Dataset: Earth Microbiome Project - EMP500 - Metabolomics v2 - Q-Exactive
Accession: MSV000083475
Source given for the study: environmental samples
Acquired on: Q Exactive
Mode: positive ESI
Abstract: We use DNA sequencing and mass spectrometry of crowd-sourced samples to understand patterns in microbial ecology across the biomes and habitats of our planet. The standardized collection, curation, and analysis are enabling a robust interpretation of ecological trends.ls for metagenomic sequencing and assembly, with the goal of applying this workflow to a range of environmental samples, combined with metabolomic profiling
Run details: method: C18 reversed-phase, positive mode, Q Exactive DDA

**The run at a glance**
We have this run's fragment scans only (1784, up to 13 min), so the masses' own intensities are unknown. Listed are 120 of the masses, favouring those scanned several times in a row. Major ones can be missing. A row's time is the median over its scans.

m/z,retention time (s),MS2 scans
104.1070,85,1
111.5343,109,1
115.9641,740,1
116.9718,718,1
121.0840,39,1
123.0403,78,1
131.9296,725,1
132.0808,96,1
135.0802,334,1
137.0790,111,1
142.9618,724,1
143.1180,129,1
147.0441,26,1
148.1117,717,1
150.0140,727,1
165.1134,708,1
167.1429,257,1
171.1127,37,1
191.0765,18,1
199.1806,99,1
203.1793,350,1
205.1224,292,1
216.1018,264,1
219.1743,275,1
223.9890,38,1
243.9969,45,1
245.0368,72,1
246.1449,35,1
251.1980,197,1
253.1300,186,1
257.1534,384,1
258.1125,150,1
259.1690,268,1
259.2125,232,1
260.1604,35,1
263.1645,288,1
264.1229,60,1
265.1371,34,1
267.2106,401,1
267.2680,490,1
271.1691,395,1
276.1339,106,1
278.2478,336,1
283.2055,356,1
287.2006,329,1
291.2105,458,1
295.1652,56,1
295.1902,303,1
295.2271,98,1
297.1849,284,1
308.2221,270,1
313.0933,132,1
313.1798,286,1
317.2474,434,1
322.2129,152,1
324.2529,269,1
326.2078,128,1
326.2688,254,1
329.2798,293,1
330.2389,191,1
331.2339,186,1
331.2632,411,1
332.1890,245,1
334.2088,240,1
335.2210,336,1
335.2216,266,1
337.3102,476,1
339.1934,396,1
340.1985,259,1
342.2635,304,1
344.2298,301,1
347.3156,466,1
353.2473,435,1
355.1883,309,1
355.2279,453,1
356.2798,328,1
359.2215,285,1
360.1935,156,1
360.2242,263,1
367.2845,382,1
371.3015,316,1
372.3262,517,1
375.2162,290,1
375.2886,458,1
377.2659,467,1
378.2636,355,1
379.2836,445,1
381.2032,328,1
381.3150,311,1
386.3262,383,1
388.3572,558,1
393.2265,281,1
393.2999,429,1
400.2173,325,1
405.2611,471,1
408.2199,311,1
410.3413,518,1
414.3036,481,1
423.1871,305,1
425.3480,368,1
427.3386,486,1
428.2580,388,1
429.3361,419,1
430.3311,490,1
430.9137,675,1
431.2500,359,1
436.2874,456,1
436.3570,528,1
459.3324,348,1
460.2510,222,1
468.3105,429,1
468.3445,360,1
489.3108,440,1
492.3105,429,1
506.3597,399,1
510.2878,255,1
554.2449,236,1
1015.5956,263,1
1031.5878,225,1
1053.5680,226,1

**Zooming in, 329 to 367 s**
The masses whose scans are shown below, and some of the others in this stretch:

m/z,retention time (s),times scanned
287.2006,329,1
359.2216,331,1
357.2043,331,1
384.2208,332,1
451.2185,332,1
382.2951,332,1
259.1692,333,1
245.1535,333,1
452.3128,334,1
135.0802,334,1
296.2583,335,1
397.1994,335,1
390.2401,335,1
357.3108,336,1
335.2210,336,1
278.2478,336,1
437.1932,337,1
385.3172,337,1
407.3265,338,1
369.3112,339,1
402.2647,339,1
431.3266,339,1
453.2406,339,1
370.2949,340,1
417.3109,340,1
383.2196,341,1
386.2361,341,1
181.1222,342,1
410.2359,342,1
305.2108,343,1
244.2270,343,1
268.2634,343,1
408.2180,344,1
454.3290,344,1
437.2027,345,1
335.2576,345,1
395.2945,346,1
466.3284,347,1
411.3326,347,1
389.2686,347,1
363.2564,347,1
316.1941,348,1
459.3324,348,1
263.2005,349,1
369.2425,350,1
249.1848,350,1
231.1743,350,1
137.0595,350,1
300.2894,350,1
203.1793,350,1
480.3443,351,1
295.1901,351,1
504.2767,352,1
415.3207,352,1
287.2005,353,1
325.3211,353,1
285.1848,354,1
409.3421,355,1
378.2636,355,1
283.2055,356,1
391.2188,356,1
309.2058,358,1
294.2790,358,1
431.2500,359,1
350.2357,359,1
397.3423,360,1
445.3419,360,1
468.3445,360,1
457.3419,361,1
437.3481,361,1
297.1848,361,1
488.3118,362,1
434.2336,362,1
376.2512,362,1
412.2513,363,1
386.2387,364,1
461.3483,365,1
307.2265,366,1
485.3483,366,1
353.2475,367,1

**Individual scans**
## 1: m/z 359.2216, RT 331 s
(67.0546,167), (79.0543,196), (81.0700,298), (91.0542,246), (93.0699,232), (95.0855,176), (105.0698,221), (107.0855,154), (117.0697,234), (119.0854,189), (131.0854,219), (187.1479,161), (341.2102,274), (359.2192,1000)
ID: C22H30O4, [M+H]+: Canrenoic acid or an isomer (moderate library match). CC12CCC(=O)C=C1C=CC1C2CCC2(C)C1CCC2(O)CCC(=O)O. Compound class: Lipids and lipid-like molecules > Steroids and steroid derivatives.
Fragment ions:
  67.0546 C5H7+
  79.0543 C6H7+
  81.0700 C6H9+
  91.0542 C7H7+
  93.0699 C7H9+
  95.0855 C7H11+
  105.0698 C8H9+
  107.0855 C8H11+
  117.0697 C9H9+
  119.0854 C9H11+
  131.0854 C10H11+
  359.2192 precursor

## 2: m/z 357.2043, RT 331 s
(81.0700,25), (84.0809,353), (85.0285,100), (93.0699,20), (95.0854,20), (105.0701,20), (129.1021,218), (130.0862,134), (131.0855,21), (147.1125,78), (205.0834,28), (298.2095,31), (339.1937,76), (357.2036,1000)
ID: Precursor loses H2O to 339.1937. Low-mass fragments fit 147.1125 C6H15N2O2+, 131.0855 C10H11+, 130.0862 C6H12NO2+, 129.1021 C6H13N2O+, 105.0701 C8H9+, 95.0854 C7H11+, 93.0699 C7H9+, 85.0285 C4H5O2+, 84.0809 C5H10N+, 81.0700 C6H9+. Formula candidates: C18H25N6O2+, score 0.27.

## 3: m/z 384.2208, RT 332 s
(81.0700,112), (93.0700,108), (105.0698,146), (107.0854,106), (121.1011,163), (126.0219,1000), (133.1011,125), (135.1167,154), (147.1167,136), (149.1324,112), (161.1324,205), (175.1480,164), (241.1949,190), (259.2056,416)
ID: Tentatively the lipid FA 18:4 amide of taurine (C20H33NO4S, [M+H]+).
Fragment ions:
  81.0700 C6H9+
  93.0700 C7H9+
  105.0698 C8H9+
  107.0854 C8H11+
  121.1011 C9H13+
  126.0219 C2H8NO3S+
  133.1011 C10H13+
  135.1167 C10H15+
  147.1167 C11H15+
  149.1324 C11H17+
  161.1324 C12H17+
  175.1480 C13H19+
  241.1949 C18H25+
  259.2056 C18H27O+ (loss of C2H7NO3S)

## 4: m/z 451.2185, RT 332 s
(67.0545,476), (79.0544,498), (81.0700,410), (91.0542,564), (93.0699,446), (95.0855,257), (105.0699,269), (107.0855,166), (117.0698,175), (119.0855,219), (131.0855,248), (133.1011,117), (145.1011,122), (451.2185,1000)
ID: Formula candidates: C21H31N4O7+, score 0.56; C20H35O11+, score 0.43. If right, neutral C21H30N4O7, [M+H]+. If C21H31N4O7+: fragment formulas: 145.1011 C11H13+, 133.1011 C10H13+, 131.0855 C10H11+, 119.0855 C9H11+, 117.0698 C9H9+, 107.0855 C8H11+, 105.0699 C8H9+, 95.0855 C7H11+, 93.0699 C7H9+, 91.0542 C7H7+, 81.0700 C6H9+, 79.0544 C6H7+, 67.0545 C5H7+.

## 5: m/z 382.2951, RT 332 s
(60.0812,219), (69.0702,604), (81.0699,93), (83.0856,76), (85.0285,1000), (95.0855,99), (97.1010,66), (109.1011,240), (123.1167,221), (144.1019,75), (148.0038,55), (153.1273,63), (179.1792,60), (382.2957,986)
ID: The ion is C22H40NO4+.
Fragment ions:
  60.0812 C3H10N+
  69.0702 C5H9+
  81.0699 C6H9+
  83.0856 C6H11+
  85.0285 C4H5O2+
  95.0855 C7H11+
  97.1010 C7H13+
  109.1011 C8H13+
  123.1167 C9H15+
  144.1019 C7H14NO2+
  153.1273 C10H17O+
  179.1792 C13H23+
  382.2957 precursor

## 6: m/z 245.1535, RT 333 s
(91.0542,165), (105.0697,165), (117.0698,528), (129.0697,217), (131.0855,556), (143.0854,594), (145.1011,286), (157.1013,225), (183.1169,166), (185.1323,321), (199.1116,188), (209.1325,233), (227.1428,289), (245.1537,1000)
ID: Precursor loses H2O to 227.1428, 2 H2O to 209.1325, C2H6O to 199.1116, C2H4O2 to 185.1323. Low-mass fragments fit 157.1013 C12H13+, 145.1011 C11H13+, 143.0854 C11H11+, 131.0855 C10H11+, 129.0697 C10H9+, 117.0698 C9H9+, 105.0697 C8H9+, 91.0542 C7H7+.

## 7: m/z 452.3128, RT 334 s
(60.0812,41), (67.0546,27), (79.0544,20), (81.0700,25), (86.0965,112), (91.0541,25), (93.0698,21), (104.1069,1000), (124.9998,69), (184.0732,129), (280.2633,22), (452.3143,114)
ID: C22H47NO6P+; most likely C22H46NO6P as [M+H]+. No structure assigned. Class: Glycerophospholipids.
Fragment ions:
  60.0812 C3H10N+
  86.0965 C5H12N+
  104.1069 C5H14NO+
  124.9998 C2H6O4P+
  184.0732 C5H15NO4P+
  452.3143 precursor

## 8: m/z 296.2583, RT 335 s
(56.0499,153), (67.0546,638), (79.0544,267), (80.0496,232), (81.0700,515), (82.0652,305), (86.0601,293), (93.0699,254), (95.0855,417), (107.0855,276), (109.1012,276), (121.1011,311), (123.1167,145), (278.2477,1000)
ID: Tentatively the lipid SPB 18:3;O2 (C18H33NO2, [M+H]+).
Fragment ions:
  56.0499 C3H6N+
  67.0546 C5H7+
  79.0544 C6H7+
  80.0496 C5H6N+
  81.0700 C6H9+
  82.0652 C5H8N+
  86.0601 C4H8NO+
  93.0699 C7H9+
  95.0855 C7H11+
  107.0855 C8H11+ (loss of C10H23NO2)
  109.1012 C8H13+ (loss of C10H21NO2)
  121.1011 C9H13+ (loss of C9H21NO2)
  123.1167 C9H15+ (loss of C9H19NO2)
  278.2477 C18H32NO+ (loss of H2O)

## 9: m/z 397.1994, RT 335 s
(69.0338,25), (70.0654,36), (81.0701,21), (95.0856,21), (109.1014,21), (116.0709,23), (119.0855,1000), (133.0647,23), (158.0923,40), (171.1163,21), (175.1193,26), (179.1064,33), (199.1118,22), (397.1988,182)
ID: The ion is C24H29O5+.
Chance of each structure for C24H30O6 [M+H-H2O]+:
  Dimethyldibenzylidene sorbitol, Cc1ccc(C2OC3COC(c4ccc(C)c(C)c4)OC3C(C(O)CO)O2)cc1C (0.21)
  Cc1ccc(C)c(C2OC3COC(c4cc(C)ccc4C)OC3C(C(O)CO)O2)c1 (0.07)
  something else (0.72)
Fragment ions:
  119.0855 C9H11+
  397.1988 precursor

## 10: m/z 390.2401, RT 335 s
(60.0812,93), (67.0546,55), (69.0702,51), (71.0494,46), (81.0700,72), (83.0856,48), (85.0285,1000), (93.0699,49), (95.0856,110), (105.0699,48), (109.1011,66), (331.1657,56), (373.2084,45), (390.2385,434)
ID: Tentative composition C21H37KNO3+. Another ion of the same compound would help confirm this.
Fragment ions:
  60.0812 C3H10N+
  67.0546 C5H7+
  69.0702 C5H9+
  71.0494 C4H7O+
  81.0700 C6H9+
  83.0856 C6H11+
  85.0285 C4H5O2+
  93.0699 C7H9+
  95.0856 C7H11+
  105.0699 C8H9+
  109.1011 C8H13+
  390.2385 precursor

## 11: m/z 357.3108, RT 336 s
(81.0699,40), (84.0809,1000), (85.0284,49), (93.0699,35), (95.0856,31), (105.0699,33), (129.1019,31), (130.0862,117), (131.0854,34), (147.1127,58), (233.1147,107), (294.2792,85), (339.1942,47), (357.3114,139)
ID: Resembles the [M+H]+ spectrum of Lys-C13:0 (CCCCCCCCCCCCC(=O)NC(CCCCN)C(=O)O, m/z 343.2955); the precursor differs by +CH2. (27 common, 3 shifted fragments) That gives C20H40N2O3 ([M+H]+). The formula is firmer than the structure.
Fragment ions:
  81.0699 C6H9+
  84.0809 C5H10N+
  85.0284 C4H5O2+
  93.0699 C7H9+
  95.0856 C7H11+
  105.0699 C8H9+
  129.1019 C6H13N2O+
  130.0862 C6H12NO2+
  131.0854 C10H11+
  147.1127 C6H15N2O2+
  294.2792 C19H36NO+ (loss of CH5NO2)
  357.3114 precursor

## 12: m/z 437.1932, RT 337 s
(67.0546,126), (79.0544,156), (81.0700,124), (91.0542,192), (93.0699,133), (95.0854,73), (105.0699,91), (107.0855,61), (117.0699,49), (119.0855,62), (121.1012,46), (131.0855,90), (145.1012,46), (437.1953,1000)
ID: C24H30NaO6+; most likely C24H30O6 as [M+Na]+. No structure assigned.
Fragment ions:
  67.0546 C5H7+
  79.0544 C6H7+
  81.0700 C6H9+
  91.0542 C7H7+
  93.0699 C7H9+
  95.0854 C7H11+
  105.0699 C8H9+
  107.0855 C8H11+
  117.0699 C9H9+
  119.0855 C9H11+
  121.1012 C9H13+
  131.0855 C10H11+
  145.1012 C11H13+
  437.1953 precursor

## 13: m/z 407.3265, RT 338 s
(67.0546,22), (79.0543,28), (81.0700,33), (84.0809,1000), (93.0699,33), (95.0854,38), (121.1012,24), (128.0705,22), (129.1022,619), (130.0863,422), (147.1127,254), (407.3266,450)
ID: C24H43N2O3+; most likely C24H42N2O3 as [M+H]+. No structure assigned.
Fragment ions:
  84.0809 C5H10N+
  129.1022 C6H13N2O+
  130.0863 C6H12NO2+
  147.1127 C6H15N2O2+
  407.3266 precursor

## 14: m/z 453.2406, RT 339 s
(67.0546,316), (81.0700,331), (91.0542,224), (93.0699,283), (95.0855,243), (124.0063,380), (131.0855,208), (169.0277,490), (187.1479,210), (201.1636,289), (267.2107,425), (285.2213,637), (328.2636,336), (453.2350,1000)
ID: Low-mass fragments fit 131.0855 C10H11+, 95.0855 C7H11+, 93.0699 C7H9+, 91.0542 C7H7+, 81.0700 C6H9+, 67.0546 C5H7+. Formula candidates: C23H37N2O5S+, score 0.32.

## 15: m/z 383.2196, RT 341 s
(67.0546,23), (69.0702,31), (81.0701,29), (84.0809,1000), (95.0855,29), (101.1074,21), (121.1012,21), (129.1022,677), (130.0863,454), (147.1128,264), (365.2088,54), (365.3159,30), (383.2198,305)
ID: Low-mass fragments fit 147.1128 C6H15N2O2+, 130.0863 C6H12NO2+, 129.1022 C6H13N2O+, 84.0809 C5H10N+. Formula candidates: C20H27N6O2+, score 0.42.

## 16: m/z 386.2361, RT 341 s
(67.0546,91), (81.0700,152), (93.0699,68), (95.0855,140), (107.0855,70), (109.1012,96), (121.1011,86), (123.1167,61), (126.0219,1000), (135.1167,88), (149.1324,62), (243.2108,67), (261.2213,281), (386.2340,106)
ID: Tentatively the lipid FA 18:3 amide of taurine (C20H35NO4S, [M+H]+).
Fragment ions:
  67.0546 C5H7+
  81.0700 C6H9+
  93.0699 C7H9+
  95.0855 C7H11+
  107.0855 C8H11+
  109.1012 C8H13+
  121.1011 C9H13+
  123.1167 C9H15+
  126.0219 C2H8NO3S+
  135.1167 C10H15+
  149.1324 C11H17+
  243.2108 C18H27+
  261.2213 C18H29O+ (loss of C2H7NO3S)
  386.2340 precursor

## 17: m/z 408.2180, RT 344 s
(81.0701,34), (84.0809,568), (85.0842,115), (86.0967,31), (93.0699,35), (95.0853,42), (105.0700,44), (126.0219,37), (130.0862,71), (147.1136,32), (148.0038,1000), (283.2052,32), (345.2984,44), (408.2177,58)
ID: Comes out with scan 16, and together they fit one molecule, C20H35NO4S, as [M+H]+ there and [M+Na]+ here. Likely the lipid FA 18:3 amide of taurine (C20H35NO4S, [M+Na]+).
Fragment ions:
  84.0809 C5H10N+
  95.0853 C7H11+
  105.0700 C8H9+
  130.0862 C6H12NO2+
  408.2177 precursor

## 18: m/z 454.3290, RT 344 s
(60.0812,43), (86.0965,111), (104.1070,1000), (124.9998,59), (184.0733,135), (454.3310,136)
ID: Likely the lipid LPC O-14:0 (C22H48NO6P, [M+H]+).
Fragment ions:
  60.0812 C3H10N+
  86.0965 C5H12N+
  104.1070 C5H14NO+
  124.9998 C2H6O4P+
  184.0733 C5H15NO4P+
  454.3310 precursor

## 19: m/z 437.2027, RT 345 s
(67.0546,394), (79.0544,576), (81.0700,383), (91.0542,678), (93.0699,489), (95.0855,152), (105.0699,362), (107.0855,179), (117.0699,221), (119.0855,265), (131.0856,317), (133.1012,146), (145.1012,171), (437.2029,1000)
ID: Low-mass fragments fit 145.1012 C11H13+, 133.1012 C10H13+, 131.0856 C10H11+, 119.0855 C9H11+, 117.0699 C9H9+, 107.0855 C8H11+, 105.0699 C8H9+, 95.0855 C7H11+, 93.0699 C7H9+, 91.0542 C7H7+, 81.0700 C6H9+, 79.0544 C6H7+, 67.0546 C5H7+. Formula candidates: C19H33O11+, score 0.36.

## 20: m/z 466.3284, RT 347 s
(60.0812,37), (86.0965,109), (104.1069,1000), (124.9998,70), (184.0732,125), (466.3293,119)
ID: Tentatively the lipid LPC O-15:1 (C23H48NO6P, [M+H]+).
Fragment ions:
  86.0965 C5H12N+
  104.1069 C5H14NO+
  124.9998 C2H6O4P+
  184.0732 C5H15NO4P+
  466.3293 precursor

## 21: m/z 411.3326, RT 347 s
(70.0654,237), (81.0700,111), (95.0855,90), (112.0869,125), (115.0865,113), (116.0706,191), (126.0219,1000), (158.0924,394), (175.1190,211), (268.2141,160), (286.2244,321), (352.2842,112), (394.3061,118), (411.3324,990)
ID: Tentative composition C22H43N4O3+. Class: Carboxylic acids and derivatives.
Fragment ions:
  70.0654 C4H8N+
  81.0700 C6H9+
  95.0855 C7H11+
  112.0869 C5H10N3+
  115.0865 C5H11N2O+
  116.0706 C5H10NO2+
  158.0924 C6H12N3O2+
  175.1190 C6H15N4O2+
  352.2842 C21H38NO3+ (loss of CH5N3)
  394.3061 C22H40N3O3+ (loss of NH3)
  411.3324 precursor

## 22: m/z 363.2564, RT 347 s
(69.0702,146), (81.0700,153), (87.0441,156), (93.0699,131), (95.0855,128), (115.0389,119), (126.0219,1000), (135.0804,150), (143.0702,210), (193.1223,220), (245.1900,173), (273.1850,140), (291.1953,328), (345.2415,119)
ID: Low-mass fragments fit 143.0702 C7H11O3+, 135.0804 C9H11O+, 115.0389 C5H7O3+, 95.0855 C7H11+, 93.0699 C7H9+, 87.0441 C4H7O2+, 81.0700 C6H9+, 69.0702 C5H9+.

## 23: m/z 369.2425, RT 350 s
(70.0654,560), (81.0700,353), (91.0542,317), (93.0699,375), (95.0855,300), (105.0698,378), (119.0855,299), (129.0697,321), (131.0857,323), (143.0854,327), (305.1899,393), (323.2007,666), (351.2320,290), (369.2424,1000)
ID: Precursor loses H2O to 351.2320, C2H6O to 323.2007. Low-mass fragments fit 143.0854 C11H11+, 131.0857 C10H11+, 129.0697 C10H9+, 119.0855 C9H11+, 105.0698 C8H9+, 95.0855 C7H11+, 93.0699 C7H9+, 91.0542 C7H7+, 81.0700 C6H9+, 70.0654 C4H8N+.

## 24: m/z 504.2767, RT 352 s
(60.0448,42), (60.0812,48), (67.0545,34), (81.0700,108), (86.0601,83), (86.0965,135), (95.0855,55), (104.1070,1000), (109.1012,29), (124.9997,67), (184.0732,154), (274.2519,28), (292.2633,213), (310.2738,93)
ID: Low-mass fragments fit 104.1070 C5H14NO+, 95.0855 C7H11+, 86.0965 C5H12N+, 86.0601 C4H8NO+, 81.0700 C6H9+.

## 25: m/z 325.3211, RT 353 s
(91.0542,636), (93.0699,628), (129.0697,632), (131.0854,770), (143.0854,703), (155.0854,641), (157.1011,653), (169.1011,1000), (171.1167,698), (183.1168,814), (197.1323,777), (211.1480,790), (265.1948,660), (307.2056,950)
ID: Low-mass fragments fit 93.0699 C7H9+, 91.0542 C7H7+.

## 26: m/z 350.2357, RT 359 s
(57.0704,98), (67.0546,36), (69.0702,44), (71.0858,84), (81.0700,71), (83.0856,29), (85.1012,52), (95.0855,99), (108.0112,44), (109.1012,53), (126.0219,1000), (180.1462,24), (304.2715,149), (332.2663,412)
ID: C17H36NO4S+; most likely C17H35NO4S as [M+H]+. No structure assigned. Class: Fatty Acyls.
Fragment ions:
  57.0704 C4H9+
  69.0702 C5H9+
  71.0858 C5H11+
  81.0700 C6H9+
  85.1012 C6H13+
  95.0855 C7H11+
  108.0112 C2H6NO2S+
  109.1012 C8H13+
  126.0219 C2H8NO3S+

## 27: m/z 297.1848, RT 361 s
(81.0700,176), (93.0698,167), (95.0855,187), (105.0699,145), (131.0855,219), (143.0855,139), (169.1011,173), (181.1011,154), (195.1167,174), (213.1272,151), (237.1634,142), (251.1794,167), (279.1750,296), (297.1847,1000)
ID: Precursor loses H2O to 279.1750, CH2O2 to 251.1794, C2H4O2 to 237.1634. Low-mass fragments fit 169.1011 C13H13+, 143.0855 C11H11+, 131.0855 C10H11+, 105.0699 C8H9+, 95.0855 C7H11+, 93.0698 C7H9+, 81.0700 C6H9+.

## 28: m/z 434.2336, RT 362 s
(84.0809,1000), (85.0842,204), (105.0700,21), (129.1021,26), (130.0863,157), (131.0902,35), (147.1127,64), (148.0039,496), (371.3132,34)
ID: Tentative composition C22H37NNaO4S+.
Chance of each structure for C22H37NO4S [M+Na]+:
  O=C(CCCCCCCCCCCCCc1ccccc1)NCCS(=O)(=O)O (in silico) (0.08)
  something else (0.92)
Fragment ions:
  84.0809 C5H10N+
  130.0863 C6H12NO2+

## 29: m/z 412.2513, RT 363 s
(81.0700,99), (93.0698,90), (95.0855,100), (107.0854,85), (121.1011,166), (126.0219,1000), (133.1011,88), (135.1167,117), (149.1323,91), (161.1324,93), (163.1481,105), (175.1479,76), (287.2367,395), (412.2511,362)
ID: Lipid FA 20:4 amide of taurine (C22H37NO4S, [M+H]+), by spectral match. (N-acyl amide).
Fragment ions:
  81.0700 C6H9+
  93.0698 C7H9+
  95.0855 C7H11+
  107.0854 C8H11+
  121.1011 C9H13+
  126.0219 C2H8NO3S+
  133.1011 C10H13+
  135.1167 C10H15+
  149.1323 C11H17+
  161.1324 C12H17+
  163.1481 C12H19+
  175.1479 C13H19+
  287.2367 C20H31O+ (loss of C2H7NO3S)
  412.2511 precursor

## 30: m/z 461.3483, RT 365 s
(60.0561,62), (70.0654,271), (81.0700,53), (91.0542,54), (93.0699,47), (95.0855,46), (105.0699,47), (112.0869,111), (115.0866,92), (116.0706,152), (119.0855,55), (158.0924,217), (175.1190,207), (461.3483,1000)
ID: Likely the lipid FA 20:4 amide of arginine (C26H44N4O3, [M+H]+).
Fragment ions:
  70.0654 C4H8N+
  81.0700 C6H9+
  91.0542 C7H7+
  93.0699 C7H9+
  95.0855 C7H11+
  105.0699 C8H9+
  112.0869 C5H10N3+
  115.0866 C5H11N2O+
  116.0706 C5H10NO2+
  119.0855 C9H11+
  158.0924 C6H12N3O2+
  175.1190 C6H15N4O2+
  461.3483 precursor

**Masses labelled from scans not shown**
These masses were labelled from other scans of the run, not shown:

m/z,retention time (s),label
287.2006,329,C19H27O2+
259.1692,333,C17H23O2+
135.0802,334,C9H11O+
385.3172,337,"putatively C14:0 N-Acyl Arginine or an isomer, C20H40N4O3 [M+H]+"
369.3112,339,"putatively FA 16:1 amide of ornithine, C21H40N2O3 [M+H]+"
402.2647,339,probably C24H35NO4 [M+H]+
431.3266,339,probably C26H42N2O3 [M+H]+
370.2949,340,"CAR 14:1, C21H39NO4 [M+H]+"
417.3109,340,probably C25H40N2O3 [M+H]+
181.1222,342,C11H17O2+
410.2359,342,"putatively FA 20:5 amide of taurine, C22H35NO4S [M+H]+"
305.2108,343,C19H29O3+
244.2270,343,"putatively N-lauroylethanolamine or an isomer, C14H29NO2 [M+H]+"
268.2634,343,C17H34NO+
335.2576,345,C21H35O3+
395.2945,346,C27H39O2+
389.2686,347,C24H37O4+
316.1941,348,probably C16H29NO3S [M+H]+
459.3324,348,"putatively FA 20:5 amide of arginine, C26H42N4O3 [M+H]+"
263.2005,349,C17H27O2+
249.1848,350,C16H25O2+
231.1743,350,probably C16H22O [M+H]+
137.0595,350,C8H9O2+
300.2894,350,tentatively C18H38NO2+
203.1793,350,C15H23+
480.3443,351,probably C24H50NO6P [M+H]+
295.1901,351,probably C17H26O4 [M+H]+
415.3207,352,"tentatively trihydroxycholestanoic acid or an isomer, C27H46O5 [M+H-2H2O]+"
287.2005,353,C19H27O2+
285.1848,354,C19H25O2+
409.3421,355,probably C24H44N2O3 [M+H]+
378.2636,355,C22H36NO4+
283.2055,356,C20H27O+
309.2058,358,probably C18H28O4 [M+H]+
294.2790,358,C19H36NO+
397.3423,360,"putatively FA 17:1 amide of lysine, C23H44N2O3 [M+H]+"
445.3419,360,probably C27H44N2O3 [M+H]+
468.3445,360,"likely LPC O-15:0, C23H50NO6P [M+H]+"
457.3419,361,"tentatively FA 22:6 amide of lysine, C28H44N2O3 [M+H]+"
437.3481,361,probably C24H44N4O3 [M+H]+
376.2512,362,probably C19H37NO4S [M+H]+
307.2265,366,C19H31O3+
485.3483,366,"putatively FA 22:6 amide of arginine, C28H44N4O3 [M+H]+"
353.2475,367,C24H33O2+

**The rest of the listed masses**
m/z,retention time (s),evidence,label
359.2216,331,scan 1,"tentatively Canrenoic acid or an isomer, C22H30O4 [M+H]+"
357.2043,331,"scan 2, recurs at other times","unassigned (perhaps background, or a peak's tail)"
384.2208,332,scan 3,"tentatively FA 18:4 amide of taurine, C20H33NO4S [M+H]+"
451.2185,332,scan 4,unassigned
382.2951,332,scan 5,C22H40NO4+
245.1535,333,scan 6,unassigned
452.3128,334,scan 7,probably C22H46NO6P [M+H]+
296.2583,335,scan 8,"tentatively SPB 18:3;O2, C18H33NO2 [M+H]+"
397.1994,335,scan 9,C24H29O5+
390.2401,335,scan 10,tentatively C21H37KNO3+
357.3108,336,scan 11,probably C20H40N2O3 [M+H]+
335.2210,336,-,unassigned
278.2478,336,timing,probably [M+H-H2O]+ of the molecule that gives 296.2583 (tentatively SPB 18:3;O2)
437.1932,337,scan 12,probably C24H30O6 [M+Na]+
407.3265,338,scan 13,probably C24H42N2O3 [M+H]+
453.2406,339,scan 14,unassigned
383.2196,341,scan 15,unassigned
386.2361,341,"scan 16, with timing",probably [M+H]+ of the molecule that gives 408.2180 (likely FA 18:3 amide of taurine)
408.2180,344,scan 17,"likely FA 18:3 amide of taurine, C20H35NO4S [M+Na]+"
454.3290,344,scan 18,"likely LPC O-14:0, C22H48NO6P [M+H]+"
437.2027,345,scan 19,unassigned
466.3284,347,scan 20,"tentatively LPC O-15:1, C23H48NO6P [M+H]+"
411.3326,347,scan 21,tentatively C22H43N4O3+
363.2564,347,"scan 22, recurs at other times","unassigned (perhaps background, or a peak's tail)"
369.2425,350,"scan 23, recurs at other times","unassigned (perhaps background, or a peak's tail)"
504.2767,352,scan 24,unassigned
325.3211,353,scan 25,unassigned
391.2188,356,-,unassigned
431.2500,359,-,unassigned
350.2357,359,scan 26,probably C17H35NO4S [M+H]+
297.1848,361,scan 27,unassigned
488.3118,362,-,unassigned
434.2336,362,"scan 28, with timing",probably [M+Na]+ of the molecule that gives 412.2513 (putatively FA 20:4 amide of taurine)
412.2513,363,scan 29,"putatively FA 20:4 amide of taurine, C22H37NO4S [M+H]+"
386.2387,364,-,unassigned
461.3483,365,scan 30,"likely FA 20:4 amide of arginine, C26H44N4O3 [M+H]+"

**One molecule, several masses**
- At 335 s, 2 masses probably come from one molecule, tentatively SPB 18:3;O2 (C18H33NO2): 296.2583 [M+H]+ and 278.2478 [M+H-H2O]+.
- At 344 s, 2 masses probably come from one molecule, likely FA 18:3 amide of taurine (C20H35NO4S): 408.2180 [M+Na]+ and 386.2361 [M+H]+.
- At 363 s, 2 masses probably come from one molecule, putatively FA 20:4 amide of taurine (C22H37NO4S): 412.2513 [M+H]+ and 434.2336 [M+Na]+.